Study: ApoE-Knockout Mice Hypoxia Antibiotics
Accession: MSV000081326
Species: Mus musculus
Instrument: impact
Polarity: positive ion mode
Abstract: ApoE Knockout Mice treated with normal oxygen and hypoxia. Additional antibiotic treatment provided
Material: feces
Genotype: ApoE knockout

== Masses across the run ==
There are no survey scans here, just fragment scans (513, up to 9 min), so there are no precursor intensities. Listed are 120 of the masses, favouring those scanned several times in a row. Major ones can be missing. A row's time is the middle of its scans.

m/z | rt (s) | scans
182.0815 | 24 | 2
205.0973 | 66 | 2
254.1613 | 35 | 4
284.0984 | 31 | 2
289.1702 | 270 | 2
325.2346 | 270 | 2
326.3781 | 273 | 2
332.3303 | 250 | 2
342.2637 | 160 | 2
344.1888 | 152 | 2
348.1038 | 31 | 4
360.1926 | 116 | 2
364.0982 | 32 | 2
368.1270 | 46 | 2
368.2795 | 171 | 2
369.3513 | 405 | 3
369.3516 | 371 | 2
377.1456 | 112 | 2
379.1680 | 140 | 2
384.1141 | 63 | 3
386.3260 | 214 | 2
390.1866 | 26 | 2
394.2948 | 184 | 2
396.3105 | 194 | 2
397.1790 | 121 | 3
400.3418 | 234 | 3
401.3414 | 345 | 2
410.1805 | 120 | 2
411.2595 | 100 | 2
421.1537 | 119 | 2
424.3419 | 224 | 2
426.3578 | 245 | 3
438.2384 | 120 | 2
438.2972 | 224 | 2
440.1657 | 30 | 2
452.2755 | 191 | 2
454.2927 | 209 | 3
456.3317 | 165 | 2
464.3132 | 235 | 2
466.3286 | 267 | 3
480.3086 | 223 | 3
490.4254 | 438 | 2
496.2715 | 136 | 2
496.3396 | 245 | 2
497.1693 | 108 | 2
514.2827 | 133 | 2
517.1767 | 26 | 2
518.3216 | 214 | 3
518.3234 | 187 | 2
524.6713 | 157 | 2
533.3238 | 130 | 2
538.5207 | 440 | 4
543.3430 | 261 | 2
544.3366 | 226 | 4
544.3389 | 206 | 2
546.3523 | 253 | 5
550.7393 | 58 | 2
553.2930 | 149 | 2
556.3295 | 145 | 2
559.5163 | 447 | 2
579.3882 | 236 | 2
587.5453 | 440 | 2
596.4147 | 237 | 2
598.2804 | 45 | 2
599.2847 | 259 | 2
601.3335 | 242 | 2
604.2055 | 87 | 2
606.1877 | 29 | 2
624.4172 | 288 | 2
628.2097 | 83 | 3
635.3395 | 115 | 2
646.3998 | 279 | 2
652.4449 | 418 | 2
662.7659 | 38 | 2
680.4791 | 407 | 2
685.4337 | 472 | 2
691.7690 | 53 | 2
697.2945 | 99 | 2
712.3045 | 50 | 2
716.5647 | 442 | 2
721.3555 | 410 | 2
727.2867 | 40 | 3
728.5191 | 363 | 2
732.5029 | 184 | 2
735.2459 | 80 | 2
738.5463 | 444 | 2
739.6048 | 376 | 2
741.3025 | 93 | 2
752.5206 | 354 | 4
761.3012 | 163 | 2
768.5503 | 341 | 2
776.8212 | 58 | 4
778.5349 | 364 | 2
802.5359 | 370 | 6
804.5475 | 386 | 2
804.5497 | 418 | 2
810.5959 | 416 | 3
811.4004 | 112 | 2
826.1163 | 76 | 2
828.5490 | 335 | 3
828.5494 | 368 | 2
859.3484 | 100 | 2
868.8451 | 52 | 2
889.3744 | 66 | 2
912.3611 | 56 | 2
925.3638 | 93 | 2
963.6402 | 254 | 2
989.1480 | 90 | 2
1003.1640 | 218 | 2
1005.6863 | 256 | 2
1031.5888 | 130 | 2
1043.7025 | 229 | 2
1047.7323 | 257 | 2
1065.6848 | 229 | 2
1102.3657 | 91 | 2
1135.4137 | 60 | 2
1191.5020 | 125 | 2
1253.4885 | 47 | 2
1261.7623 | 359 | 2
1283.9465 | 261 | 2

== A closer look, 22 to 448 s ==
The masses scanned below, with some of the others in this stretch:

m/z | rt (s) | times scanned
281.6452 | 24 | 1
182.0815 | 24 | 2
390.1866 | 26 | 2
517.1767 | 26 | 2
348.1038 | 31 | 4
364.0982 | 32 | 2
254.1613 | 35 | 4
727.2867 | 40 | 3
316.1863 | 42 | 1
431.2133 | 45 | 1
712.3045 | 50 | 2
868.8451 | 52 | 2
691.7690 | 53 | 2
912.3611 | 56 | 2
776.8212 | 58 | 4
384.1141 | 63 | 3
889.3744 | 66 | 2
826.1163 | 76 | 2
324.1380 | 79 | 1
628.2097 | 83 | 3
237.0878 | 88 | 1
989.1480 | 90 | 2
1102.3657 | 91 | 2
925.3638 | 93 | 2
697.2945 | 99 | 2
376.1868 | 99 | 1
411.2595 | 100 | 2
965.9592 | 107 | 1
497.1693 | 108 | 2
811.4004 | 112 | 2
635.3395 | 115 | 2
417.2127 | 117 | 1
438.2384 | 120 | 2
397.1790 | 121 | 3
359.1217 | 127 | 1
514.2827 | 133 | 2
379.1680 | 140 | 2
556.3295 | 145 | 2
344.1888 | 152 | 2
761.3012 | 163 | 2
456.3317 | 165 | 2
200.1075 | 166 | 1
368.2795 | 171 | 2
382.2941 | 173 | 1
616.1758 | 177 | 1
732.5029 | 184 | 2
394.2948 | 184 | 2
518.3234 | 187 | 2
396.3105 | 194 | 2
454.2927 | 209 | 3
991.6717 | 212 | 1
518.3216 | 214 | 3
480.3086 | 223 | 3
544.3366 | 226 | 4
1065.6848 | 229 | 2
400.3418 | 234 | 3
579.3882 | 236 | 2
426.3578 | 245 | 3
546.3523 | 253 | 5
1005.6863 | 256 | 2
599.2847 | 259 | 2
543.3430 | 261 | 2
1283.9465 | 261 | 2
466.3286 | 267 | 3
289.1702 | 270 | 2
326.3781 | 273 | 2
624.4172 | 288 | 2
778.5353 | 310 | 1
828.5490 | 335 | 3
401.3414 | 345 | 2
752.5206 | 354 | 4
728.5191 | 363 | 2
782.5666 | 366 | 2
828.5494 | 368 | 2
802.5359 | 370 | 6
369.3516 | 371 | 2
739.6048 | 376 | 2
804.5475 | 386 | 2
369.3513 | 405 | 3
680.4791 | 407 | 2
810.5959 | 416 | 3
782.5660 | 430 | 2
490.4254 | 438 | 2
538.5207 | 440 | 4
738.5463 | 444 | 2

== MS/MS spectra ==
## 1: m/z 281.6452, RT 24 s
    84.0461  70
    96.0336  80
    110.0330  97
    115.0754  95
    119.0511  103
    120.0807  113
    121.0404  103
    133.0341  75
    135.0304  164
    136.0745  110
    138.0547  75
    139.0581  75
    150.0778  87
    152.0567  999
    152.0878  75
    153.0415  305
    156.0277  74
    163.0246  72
Unassigned.

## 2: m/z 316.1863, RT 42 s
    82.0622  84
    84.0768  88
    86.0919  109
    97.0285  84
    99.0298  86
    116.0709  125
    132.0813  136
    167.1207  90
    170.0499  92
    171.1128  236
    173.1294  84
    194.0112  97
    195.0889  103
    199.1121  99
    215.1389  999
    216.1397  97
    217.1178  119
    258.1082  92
Ion C14H26N3O5+, likely [M+H]+ of C14H25N3O5; structure open.
Assigned peaks: 97.0285 C5H5O2+ | 116.0709 C5H10NO2+ | 132.0813 C9H10N+ | 171.1128 C8H15N2O2+ (C6H11NO3 lost) | 195.0889 C10H13NO3+• | 215.1389 C10H19N2O3+ (C4H7NO2 lost) | 217.1178 C9H17N2O4+ (C5H9NO lost) | 258.1082 C10H16N3O5+ (C4H10 lost)
Structure candidates for C14H25N3O5 [M+H]+, most likely first: Thr-Val-Pro, CC(C)C(NC(=O)C(N)C(C)O)C(=O)N1CCCC1C(=O)O 15% | CNC(CO)C(=O)N1CCCC1C(=O)NC(C(=O)O)C(C)C (in silico) 3% | something else 82%

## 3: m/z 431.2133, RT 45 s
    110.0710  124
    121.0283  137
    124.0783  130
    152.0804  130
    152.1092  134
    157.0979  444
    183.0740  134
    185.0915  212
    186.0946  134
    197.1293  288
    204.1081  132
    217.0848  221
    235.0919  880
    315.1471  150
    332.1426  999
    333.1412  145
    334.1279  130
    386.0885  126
Tentative composition C18H31N4O8+. This scan alone may not settle the call.

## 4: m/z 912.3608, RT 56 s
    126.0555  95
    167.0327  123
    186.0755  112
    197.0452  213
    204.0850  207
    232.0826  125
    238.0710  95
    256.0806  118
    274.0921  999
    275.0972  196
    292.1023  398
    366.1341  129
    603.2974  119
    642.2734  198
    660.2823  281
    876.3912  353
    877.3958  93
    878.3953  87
By mass alone: 126.0555 C6H8NO2+.

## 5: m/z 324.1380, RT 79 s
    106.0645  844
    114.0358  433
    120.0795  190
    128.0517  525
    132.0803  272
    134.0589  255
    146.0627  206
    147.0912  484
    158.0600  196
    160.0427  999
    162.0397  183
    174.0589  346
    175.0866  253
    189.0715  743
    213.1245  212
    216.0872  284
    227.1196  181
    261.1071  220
Likely CC1(C)SC(CNC(=O)C(N)c2ccccc2)NC1C(=O)O (C15H21N3O3S, [M+H]+).
Assigned peaks: 106.0645 C7H8N+ | 128.0517 C6H10NS+ (C9H12N2O3 lost) | 132.0803 C9H10N+ (C6H12N2O3S lost) | 134.0589 C8H8NO+ (C7H14N2O2S lost) | 146.0627 C6H12NOS+ (C9H10N2O2 lost) | 147.0912 C9H11N2+ (C6H11NO3S lost) | 158.0600 C10H8NO+ (C5H14N2O2S lost) | 160.0427 C6H10NO2S+ (C9H12N2O lost) | 174.0589 C7H12NO2S+ (C8H10N2O lost) | 175.0866 C10H11N2O+ (C5H11NO2S lost) | 213.1245 C13H15N3+•
Structure candidates for C15H21N3O3S [M+H]+, most likely first: CC1(C)SC(CNC(=O)C(N)c2ccccc2)NC1C(=O)O 76% | something else 24%

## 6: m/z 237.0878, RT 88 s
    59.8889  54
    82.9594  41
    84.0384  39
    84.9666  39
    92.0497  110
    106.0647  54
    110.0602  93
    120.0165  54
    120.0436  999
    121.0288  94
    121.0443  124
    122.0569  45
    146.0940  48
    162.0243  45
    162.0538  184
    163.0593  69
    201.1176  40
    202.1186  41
[M+H]+ of C11H12N2O4; best candidate, uncertain: 2-[(4-acetamidobenzoyl)amino]acetic acid, CC(=O)Nc1ccc(C(=O)NCC(=O)O)cc1. This scan alone may not settle the call.
Assigned peaks: 92.0497 C6H6N+ (C5H7NO4 lost) | 106.0647 C7H8N+ (C4H5NO4 lost) | 110.0602 C6H8NO+ (C5H5NO3 lost) | 120.0436 C7H6NO+ (C4H7NO3 lost) | 121.0288 C7H5O2+ (C4H8N2O2 lost) | 162.0538 C9H8NO2+ (C2H5NO2 lost)
Structure candidates for C11H12N2O4 [M+H]+, most likely first: 2-[(4-acetamidobenzoyl)amino]acetic acid, CC(=O)Nc1ccc(C(=O)NCC(=O)O)cc1 63% | something else 37%

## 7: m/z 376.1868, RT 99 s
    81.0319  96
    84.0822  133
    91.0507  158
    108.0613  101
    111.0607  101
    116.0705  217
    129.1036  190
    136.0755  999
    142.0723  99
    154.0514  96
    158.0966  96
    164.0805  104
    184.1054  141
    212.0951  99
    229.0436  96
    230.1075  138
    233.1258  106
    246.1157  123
Tentative composition C19H26N3O5+.
Assigned peaks: 91.0507 C2H7N2O2+ | 116.0705 C5H10NO2+ | 136.0755 C8H10NO+ | 158.0966 C11H12N+ | 230.1075 C18H14+• | 246.1157 C17H14N2+•

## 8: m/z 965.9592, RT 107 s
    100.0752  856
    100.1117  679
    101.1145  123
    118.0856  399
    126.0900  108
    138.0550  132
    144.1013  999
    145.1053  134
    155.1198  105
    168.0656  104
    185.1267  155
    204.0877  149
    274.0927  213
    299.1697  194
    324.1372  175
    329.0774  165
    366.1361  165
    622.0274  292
By mass alone: 168.0656 C8H10NO3+, 138.0550 C7H8NO2+, 118.0856 C5H12NO2+, 100.1117 C6H14N+.

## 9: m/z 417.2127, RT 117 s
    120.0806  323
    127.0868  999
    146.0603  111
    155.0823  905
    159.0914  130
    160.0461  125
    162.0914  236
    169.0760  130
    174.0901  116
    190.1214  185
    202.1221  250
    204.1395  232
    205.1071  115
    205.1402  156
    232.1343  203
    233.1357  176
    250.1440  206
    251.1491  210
Tentative composition C21H29N4O5+.
Assigned peaks: 120.0806 C8H10N+ | 127.0868 C6H11N2O+ | 146.0603 C9H8NO+ | 159.0914 C10H11N2+ | 162.0914 C10H12NO+ | 169.0760 C11H9N2+ | 174.0901 C11H12NO+ | 202.1221 C13H16NO+ | 250.1440 C14H20NO3+ (C7H9N3O2 lost) | 251.1491 C12H19N4O2+ (C9H10O3 lost)
Structure candidates for C21H28N4O5 [M+H]+, most likely first: NCC(=O)N1CCCC1C(=O)NC(Cc1ccccc1)C(=O)N1CCCC1C(=O)O (in silico) 10% | NC(Cc1ccccc1)C(=O)N1CCCC1C(=O)NCC(=O)N1CCCC1C(=O)O 4% | something else 86%

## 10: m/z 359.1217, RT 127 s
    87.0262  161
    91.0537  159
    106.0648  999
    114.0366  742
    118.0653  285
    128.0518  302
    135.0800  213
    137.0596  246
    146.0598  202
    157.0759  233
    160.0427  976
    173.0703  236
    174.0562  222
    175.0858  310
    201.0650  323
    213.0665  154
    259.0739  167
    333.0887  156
By mass alone: 157.0759 C10H9N2+, 118.0653 C8H8N+, 106.0648 C7H8N+, 91.0537 C7H7+.

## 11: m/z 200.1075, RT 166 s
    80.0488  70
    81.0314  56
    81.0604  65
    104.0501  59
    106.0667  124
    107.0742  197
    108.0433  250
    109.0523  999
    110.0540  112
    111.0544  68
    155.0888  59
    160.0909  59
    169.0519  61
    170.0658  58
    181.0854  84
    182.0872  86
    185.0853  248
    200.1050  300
Ion C13H14NO+, likely [M+H]+ of C13H13NO; structure open. Likely class: Benzene and substituted derivatives. This scan alone may not settle the call.
Assigned peaks: 80.0488 C5H6N+ (C8H8O lost) | 104.0501 C7H6N+ (C6H8O lost) | 108.0433 C6H6NO+ (C7H8 lost) | 109.0523 C6H7NO+• | 200.1050 C13H14NO+ precursor

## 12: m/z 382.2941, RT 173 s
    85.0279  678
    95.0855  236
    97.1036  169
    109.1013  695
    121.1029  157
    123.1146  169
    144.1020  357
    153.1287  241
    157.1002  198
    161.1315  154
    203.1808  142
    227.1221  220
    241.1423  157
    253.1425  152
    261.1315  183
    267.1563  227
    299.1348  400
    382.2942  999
Tentative composition C22H40NO4+.

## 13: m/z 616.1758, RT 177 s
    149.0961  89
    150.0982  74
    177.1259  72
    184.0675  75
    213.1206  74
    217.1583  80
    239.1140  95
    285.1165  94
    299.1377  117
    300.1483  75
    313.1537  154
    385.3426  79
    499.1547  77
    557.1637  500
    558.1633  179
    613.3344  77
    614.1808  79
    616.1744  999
By mass alone: 149.0961 C10H13O+.

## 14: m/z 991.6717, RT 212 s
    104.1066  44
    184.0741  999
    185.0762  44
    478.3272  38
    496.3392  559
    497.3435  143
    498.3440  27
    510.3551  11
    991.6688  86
Composition C48H101N2O14P2+; not identified further.

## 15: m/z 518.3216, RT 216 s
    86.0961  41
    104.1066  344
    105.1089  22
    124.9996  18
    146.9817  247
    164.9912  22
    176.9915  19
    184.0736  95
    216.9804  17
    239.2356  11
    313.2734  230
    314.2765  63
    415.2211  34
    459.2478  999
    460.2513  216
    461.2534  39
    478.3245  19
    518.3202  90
[M+Na]+ of C24H50NO7P. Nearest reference: LPC 16:0; the fit is partial. The spectrum gives chain length, not branching or attachment site.
Assigned peaks: 86.0961 C5H12N+ | 104.1066 C5H14NO+ | 146.9817 C2H5NaO4P+ | 176.9915 C3H7NaO5P+ | 313.2734 C19H37O3+ | 415.2211 C19H37NaO6P+ (C5H13NO lost) | 459.2478 C21H41NaO7P+ (C3H9N lost) | 518.3202 C24H50NNaO7P+ precursor

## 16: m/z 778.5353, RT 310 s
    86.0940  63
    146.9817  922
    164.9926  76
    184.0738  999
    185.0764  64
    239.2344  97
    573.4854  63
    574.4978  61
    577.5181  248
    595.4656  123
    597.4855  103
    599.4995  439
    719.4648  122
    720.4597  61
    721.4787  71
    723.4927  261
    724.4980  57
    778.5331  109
Tentative composition C42H78NNaO8P+. Likely class: Glycerophospholipids.
Assigned peaks: 146.9817 C2H5NaO4P+ | 164.9926 C2H7NaO5P+ | 719.4648 C39H69NaO8P+ (C3H9N lost) | 720.4597 C38H68NNaO8P+ (C4H10 lost) | 721.4787 C39H71NaO8P+ (C3H7N lost) | 778.5331 C42H78NNaO8P+ precursor

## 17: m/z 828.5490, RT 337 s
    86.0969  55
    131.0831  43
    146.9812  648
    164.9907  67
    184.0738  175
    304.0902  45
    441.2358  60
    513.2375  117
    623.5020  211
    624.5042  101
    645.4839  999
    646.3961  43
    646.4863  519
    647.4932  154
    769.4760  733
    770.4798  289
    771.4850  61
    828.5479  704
Composition C46H80NNaO8P+; not identified further. Likely class: Glycerophospholipids.
Assigned peaks: 86.0969 C5H12N+ | 146.9812 C2H5NaO4P+ | 304.0902 C10H20NNaO6P+ | 513.2375 C27H39NaO6P+ | 769.4760 C43H71NaO8P+ (C3H9N lost) | 828.5479 C46H80NNaO8P+ precursor

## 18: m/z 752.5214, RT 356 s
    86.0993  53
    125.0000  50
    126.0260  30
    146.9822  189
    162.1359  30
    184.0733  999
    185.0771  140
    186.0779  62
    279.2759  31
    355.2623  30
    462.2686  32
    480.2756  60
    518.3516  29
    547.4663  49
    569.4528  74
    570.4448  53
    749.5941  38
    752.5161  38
[M+H]+ of PC 34:5, C42H74NO8P.
Assigned peaks: 125.0000 C2H6O4P+ | 184.0733 C5H15NO4P+ | 752.5161 C42H75NO8P+ precursor

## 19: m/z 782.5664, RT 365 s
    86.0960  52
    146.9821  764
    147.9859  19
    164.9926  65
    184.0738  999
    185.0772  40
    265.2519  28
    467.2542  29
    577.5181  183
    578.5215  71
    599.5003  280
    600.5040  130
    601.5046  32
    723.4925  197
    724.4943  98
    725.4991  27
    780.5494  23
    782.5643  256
Composition C42H82NNaO8P+; not identified further. Likely class: Glycerophospholipids.
Assigned peaks: 86.0960 C5H12N+ | 146.9821 C2H5NaO4P+ | 164.9926 C2H7NaO5P+ | 723.4925 C39H73NaO8P+ (C3H9N lost) | 782.5643 C42H82NNaO8P+ precursor

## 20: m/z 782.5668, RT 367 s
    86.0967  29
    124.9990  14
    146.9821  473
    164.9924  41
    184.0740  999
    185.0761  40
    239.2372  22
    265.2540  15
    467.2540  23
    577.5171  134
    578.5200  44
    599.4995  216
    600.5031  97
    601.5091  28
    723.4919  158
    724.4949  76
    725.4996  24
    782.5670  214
Composition C42H82NNaO8P+; not identified further.
Assigned peaks: 146.9821 C2H5NaO4P+ | 164.9924 C2H7NaO5P+ | 723.4919 C39H73NaO8P+ (C3H9N lost) | 782.5670 C42H82NNaO8P+ precursor

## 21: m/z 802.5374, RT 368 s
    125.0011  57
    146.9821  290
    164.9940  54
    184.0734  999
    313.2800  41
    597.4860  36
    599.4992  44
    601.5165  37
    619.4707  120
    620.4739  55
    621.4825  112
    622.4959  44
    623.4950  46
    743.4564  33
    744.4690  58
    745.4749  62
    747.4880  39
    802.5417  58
Composition C44H78NNaO8P+; not identified further. Likely class: Glycerophospholipids.
Assigned peaks: 146.9821 C2H5NaO4P+ | 745.4749 C41H71NaO8P+ (C3H7N lost)

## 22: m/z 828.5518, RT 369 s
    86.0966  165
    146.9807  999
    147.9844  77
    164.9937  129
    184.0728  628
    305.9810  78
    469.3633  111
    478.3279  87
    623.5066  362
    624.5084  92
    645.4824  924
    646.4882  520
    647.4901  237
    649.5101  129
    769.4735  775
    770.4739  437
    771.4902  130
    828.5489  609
Composition C46H80NNaO8P+; not identified further.
Assigned peaks: 86.0966 C5H12N+ | 146.9807 C2H5NaO4P+ | 769.4735 C43H71NaO8P+ (C3H9N lost) | 770.4739 C42H70NNaO8P+ (C4H10 lost) | 771.4902 C43H73NaO8P+ (C3H7N lost) | 828.5489 C46H80NNaO8P+ precursor

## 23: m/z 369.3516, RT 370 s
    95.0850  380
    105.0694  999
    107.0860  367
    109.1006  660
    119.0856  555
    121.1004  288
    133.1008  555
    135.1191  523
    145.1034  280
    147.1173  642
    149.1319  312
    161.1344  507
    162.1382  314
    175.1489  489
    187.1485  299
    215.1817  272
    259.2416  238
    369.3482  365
Composition C27H45+; not identified further. Likely class: Steroids and steroid derivatives.
Assigned peaks: 95.0850 C7H11+ | 105.0694 C8H9+ | 107.0860 C8H11+ | 109.1006 C8H13+ | 119.0856 C9H11+ | 121.1004 C9H13+ | 133.1008 C10H13+ | 147.1173 C11H15+ | 149.1319 C11H17+ | 187.1485 C14H19+ (C13H26 lost) | 259.2416 C19H31+ (C8H14 lost) | 369.3482 C27H45+ precursor

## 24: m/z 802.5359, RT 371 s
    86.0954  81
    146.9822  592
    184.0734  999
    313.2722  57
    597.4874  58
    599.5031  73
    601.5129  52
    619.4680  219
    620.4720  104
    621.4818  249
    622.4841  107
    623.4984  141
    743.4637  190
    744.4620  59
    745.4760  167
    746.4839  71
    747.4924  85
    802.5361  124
Composition C44H78NNaO8P+; not identified further. Likely class: Glycerophospholipids.
Assigned peaks: 86.0954 C5H12N+ | 146.9822 C2H5NaO4P+ | 313.2722 C19H37O3+ | 743.4637 C41H69NaO8P+ (C3H9N lost) | 745.4760 C41H71NaO8P+ (C3H7N lost) | 802.5361 C44H78NNaO8P+ precursor

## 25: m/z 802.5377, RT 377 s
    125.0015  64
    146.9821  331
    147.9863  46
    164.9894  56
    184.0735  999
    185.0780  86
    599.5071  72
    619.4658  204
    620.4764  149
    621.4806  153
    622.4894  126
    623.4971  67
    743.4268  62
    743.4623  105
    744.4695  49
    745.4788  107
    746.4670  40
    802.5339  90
[M+H]+ of PC 38:8, C46H76NO8P.
Assigned peaks: 184.0735 C5H15NO4P+ | 743.4623 C43H68O8P+ (C3H9N lost) | 745.4788 C43H70O8P+ (C3H7N lost) | 802.5339 C46H77NO8P+ precursor

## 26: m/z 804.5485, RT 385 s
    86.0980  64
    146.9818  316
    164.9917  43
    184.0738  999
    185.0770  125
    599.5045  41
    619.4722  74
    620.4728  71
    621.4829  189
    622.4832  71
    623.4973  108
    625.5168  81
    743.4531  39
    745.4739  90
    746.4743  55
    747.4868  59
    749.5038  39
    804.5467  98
[M+H]+ of PC 38:7, C46H78NO8P.
Assigned peaks: 184.0738 C5H15NO4P+ | 599.5045 C39H67O4+ | 621.4829 C34H70O7P+ (C12H9NO lost) | 622.4832 C40H64NO4+ (C6H15O4P lost) | 746.4743 C42H69NO8P+ (C4H10 lost) | 804.5467 C46H79NO8P+ precursor

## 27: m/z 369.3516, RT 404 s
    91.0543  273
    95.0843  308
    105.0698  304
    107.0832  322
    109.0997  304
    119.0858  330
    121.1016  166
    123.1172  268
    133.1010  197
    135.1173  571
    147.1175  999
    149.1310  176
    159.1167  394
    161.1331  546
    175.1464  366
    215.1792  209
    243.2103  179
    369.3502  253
Composition C27H45+; not identified further. Likely class: Steroids and steroid derivatives.
Assigned peaks: 91.0543 C7H7+ | 105.0698 C8H9+ | 119.0858 C9H11+ | 121.1016 C9H13+ | 123.1172 C9H15+ | 133.1010 C10H13+ | 135.1173 C10H15+ | 147.1175 C11H15+ | 159.1167 C12H15+ | 161.1331 C12H17+ | 215.1792 C16H23+ (C11H22 lost) | 243.2103 C18H27+ (C9H18 lost) | 369.3502 C27H45+ precursor

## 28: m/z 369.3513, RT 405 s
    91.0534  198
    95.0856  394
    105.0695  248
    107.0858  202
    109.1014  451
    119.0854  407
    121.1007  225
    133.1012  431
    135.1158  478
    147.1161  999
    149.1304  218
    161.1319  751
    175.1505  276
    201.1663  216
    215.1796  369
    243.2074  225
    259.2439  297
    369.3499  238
Composition C27H45+; not identified further. Likely class: Steroids and steroid derivatives.
Assigned peaks: 91.0534 C7H7+ | 95.0856 C7H11+ | 105.0695 C8H9+ | 107.0858 C8H11+ | 109.1014 C8H13+ | 119.0854 C9H11+ | 121.1007 C9H13+ | 133.1012 C10H13+ | 135.1158 C10H15+ | 147.1161 C11H15+ | 161.1319 C12H17+ | 215.1796 C16H23+ (C11H22 lost) | 369.3499 C27H45+ precursor

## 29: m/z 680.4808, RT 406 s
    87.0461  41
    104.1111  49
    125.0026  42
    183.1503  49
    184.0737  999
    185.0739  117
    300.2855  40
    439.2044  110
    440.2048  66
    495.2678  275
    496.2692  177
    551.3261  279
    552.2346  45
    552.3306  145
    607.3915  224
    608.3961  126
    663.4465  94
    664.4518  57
Composition C42H67NO4P+; not identified further.
Assigned peaks: 184.0737 C5H15NO4P+ | 439.2044 C26H32O4P+ | 495.2678 C30H40O4P+ (C12H27N lost) | 551.3261 C34H48O4P+ (C8H19N lost) | 607.3915 C38H56O4P+ (C4H11N lost) | 608.3961 C38H57O4P+•

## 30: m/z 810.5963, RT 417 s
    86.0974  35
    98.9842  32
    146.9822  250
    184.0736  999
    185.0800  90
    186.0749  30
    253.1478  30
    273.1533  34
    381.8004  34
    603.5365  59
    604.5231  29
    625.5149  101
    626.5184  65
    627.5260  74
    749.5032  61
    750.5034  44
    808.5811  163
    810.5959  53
Ion C46H85NO8P+, likely [M+H]+ of C46H84NO8P; structure open.
Assigned peaks: 184.0736 C5H15NO4P+ | 185.0800 C9H13O4+ | 603.5365 C39H71O4+ | 810.5959 C46H85NO8P+ precursor

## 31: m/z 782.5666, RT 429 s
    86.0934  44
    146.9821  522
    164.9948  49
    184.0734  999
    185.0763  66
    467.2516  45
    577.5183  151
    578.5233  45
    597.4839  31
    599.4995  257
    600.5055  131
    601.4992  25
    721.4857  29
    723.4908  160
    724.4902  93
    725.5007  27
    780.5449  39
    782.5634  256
Composition C42H82NNaO8P+; not identified further.
Assigned peaks: 146.9821 C2H5NaO4P+ | 467.2516 C23H41NaO6P+ | 600.5055 C33H72NNaO4P+ (C9H10O4 lost) | 723.4908 C39H73NaO8P+ (C3H9N lost) | 724.4902 C38H72NNaO8P+ (C4H10 lost) | 782.5634 C42H82NNaO8P+ precursor

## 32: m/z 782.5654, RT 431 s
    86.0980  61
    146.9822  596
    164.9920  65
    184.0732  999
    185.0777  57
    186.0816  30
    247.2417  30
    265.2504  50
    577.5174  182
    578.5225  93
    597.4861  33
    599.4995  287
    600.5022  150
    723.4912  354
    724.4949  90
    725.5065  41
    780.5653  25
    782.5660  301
Composition C42H82NNaO8P+; not identified further.
Assigned peaks: 146.9822 C2H5NaO4P+ | 164.9920 C2H7NaO5P+ | 265.2504 C16H34NaO+ | 723.4912 C39H73NaO8P+ (C3H9N lost) | 725.5065 C39H75NaO8P+ (C3H7N lost) | 782.5660 C42H82NNaO8P+ precursor

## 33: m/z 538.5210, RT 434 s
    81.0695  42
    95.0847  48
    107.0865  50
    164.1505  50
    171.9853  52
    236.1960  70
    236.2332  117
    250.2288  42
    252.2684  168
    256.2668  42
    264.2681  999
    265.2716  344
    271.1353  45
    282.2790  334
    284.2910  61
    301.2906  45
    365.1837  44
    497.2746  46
Fragments are those of a ceramide. Mass fits Cer 18:1;O2/16:0, C34H67NO3, as [M+H]+. Double-bond positions are not determined.
Assigned peaks: 81.0695 C6H9+ | 95.0847 C7H11+ | 252.2684 C17H34N+ | 264.2681 C18H34N+ | 282.2790 C18H36NO+

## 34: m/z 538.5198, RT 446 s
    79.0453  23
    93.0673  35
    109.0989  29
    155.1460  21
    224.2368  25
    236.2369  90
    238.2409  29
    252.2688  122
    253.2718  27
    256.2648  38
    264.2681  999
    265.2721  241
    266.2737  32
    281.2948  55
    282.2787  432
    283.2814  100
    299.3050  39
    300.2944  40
The fragments point to ceramide: Cer 18:1;O2/16:0, C34H67NO3, [M+H]+.
Assigned peaks: 236.2369 C16H30N+ | 252.2688 C17H34N+ | 264.2681 C18H34N+ | 282.2787 C18H36NO+

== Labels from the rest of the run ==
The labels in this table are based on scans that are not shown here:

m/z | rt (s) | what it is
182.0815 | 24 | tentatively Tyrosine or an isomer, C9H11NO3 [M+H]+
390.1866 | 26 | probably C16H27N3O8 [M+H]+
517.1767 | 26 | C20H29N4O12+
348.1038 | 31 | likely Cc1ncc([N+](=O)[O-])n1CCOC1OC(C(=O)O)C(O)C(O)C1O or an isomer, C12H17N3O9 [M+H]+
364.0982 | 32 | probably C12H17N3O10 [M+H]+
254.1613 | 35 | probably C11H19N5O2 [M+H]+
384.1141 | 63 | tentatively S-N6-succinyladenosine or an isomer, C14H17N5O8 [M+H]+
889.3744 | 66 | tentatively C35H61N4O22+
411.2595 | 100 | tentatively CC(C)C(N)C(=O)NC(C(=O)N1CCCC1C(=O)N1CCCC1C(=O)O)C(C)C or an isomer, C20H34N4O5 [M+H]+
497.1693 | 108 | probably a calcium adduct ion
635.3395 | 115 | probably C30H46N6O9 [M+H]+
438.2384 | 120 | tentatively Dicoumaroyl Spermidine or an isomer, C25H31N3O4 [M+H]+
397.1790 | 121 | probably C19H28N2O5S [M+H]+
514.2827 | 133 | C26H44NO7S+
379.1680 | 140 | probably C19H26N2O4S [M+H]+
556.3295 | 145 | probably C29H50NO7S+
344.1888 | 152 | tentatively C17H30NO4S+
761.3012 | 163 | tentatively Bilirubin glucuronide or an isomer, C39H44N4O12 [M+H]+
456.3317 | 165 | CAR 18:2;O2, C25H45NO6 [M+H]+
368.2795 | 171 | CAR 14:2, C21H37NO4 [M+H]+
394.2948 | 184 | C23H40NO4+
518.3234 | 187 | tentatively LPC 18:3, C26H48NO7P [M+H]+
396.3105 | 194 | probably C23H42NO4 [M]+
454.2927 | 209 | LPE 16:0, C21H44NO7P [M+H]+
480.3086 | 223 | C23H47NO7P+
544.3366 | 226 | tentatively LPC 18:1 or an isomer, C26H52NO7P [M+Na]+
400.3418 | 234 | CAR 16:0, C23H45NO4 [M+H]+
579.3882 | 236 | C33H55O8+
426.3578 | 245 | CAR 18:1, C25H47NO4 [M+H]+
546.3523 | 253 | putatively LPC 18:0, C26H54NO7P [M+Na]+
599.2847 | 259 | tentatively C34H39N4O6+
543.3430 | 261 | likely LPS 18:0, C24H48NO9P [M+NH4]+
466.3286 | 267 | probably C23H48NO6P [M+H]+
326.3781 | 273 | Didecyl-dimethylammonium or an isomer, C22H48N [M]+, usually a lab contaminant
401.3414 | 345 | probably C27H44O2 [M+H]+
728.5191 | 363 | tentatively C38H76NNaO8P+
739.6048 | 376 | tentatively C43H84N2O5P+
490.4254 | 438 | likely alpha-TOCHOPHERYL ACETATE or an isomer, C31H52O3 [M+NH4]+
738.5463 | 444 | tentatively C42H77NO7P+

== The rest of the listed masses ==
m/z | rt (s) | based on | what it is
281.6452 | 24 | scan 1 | unknown
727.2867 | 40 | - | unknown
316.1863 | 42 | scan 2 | probably C14H25N3O5 [M+H]+
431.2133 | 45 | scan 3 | tentatively C18H31N4O8+
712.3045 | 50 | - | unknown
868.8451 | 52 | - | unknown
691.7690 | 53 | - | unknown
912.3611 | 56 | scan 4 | unknown
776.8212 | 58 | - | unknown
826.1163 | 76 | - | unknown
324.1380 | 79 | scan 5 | likely CC1(C)SC(CNC(=O)C(N)c2ccccc2)NC1C(=O)O, C15H21N3O3S [M+H]+
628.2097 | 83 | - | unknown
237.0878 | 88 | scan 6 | tentatively 2-[(4-acetamidobenzoyl)amino]acetic acid, C11H12N2O4 [M+H]+
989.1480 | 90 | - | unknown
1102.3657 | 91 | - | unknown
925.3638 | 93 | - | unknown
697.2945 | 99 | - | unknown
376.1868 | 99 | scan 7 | tentatively C19H26N3O5+
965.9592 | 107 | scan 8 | unknown
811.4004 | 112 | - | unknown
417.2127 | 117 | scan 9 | tentatively C21H29N4O5+
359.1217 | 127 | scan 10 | unknown
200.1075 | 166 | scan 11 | probably C13H13NO [M+H]+
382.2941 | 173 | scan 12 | tentatively C22H40NO4+
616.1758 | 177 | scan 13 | unknown
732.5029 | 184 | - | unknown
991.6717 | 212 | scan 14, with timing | probably [2M+H]+ of the molecule that gives 518.3216 (tentatively LPC 16:0 or an isomer)
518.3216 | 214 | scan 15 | tentatively LPC 16:0 or an isomer, C24H50NO7P [M+Na]+
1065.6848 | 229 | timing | probably [2M+Na]+ of the molecule that gives 544.3366 (tentatively LPC 18:1 or an isomer)
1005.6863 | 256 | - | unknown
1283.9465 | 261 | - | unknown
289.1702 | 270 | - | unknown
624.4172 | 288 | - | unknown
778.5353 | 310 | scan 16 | tentatively C42H78NNaO8P+
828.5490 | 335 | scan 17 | C46H80NNaO8P+
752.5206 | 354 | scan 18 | PC 34:5, C42H74NO8P [M+H]+
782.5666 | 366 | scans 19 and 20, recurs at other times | C42H82NNaO8P+ (perhaps background, or a peak's tail)
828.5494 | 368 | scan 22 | C46H80NNaO8P+
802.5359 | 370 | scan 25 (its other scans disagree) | PC 38:8, C46H76NO8P [M+H]+
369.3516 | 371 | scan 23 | C27H45+
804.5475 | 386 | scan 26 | PC 38:7, C46H78NO8P [M+H]+
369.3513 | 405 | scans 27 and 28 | C27H45+
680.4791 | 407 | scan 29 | C42H67NO4P+
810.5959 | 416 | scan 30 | probably C46H84NO8P [M+H]+
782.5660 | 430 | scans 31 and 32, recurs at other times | C42H82NNaO8P+ (perhaps background, or a peak's tail)
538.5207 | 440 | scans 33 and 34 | Cer 18:1;O2/16:0, C34H67NO3 [M+H]+

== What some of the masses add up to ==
- At 214 s, 2 masses probably come from one molecule, tentatively LPC 16:0 or an isomer (C24H50NO7P): 518.3216 [M+Na]+ and 991.6717 [2M+H]+.
- At 226 s, 2 masses probably come from one molecule, tentatively LPC 18:1 or an isomer (C26H52NO7P): 544.3366 [M+Na]+ and 1065.6848 [2M+Na]+.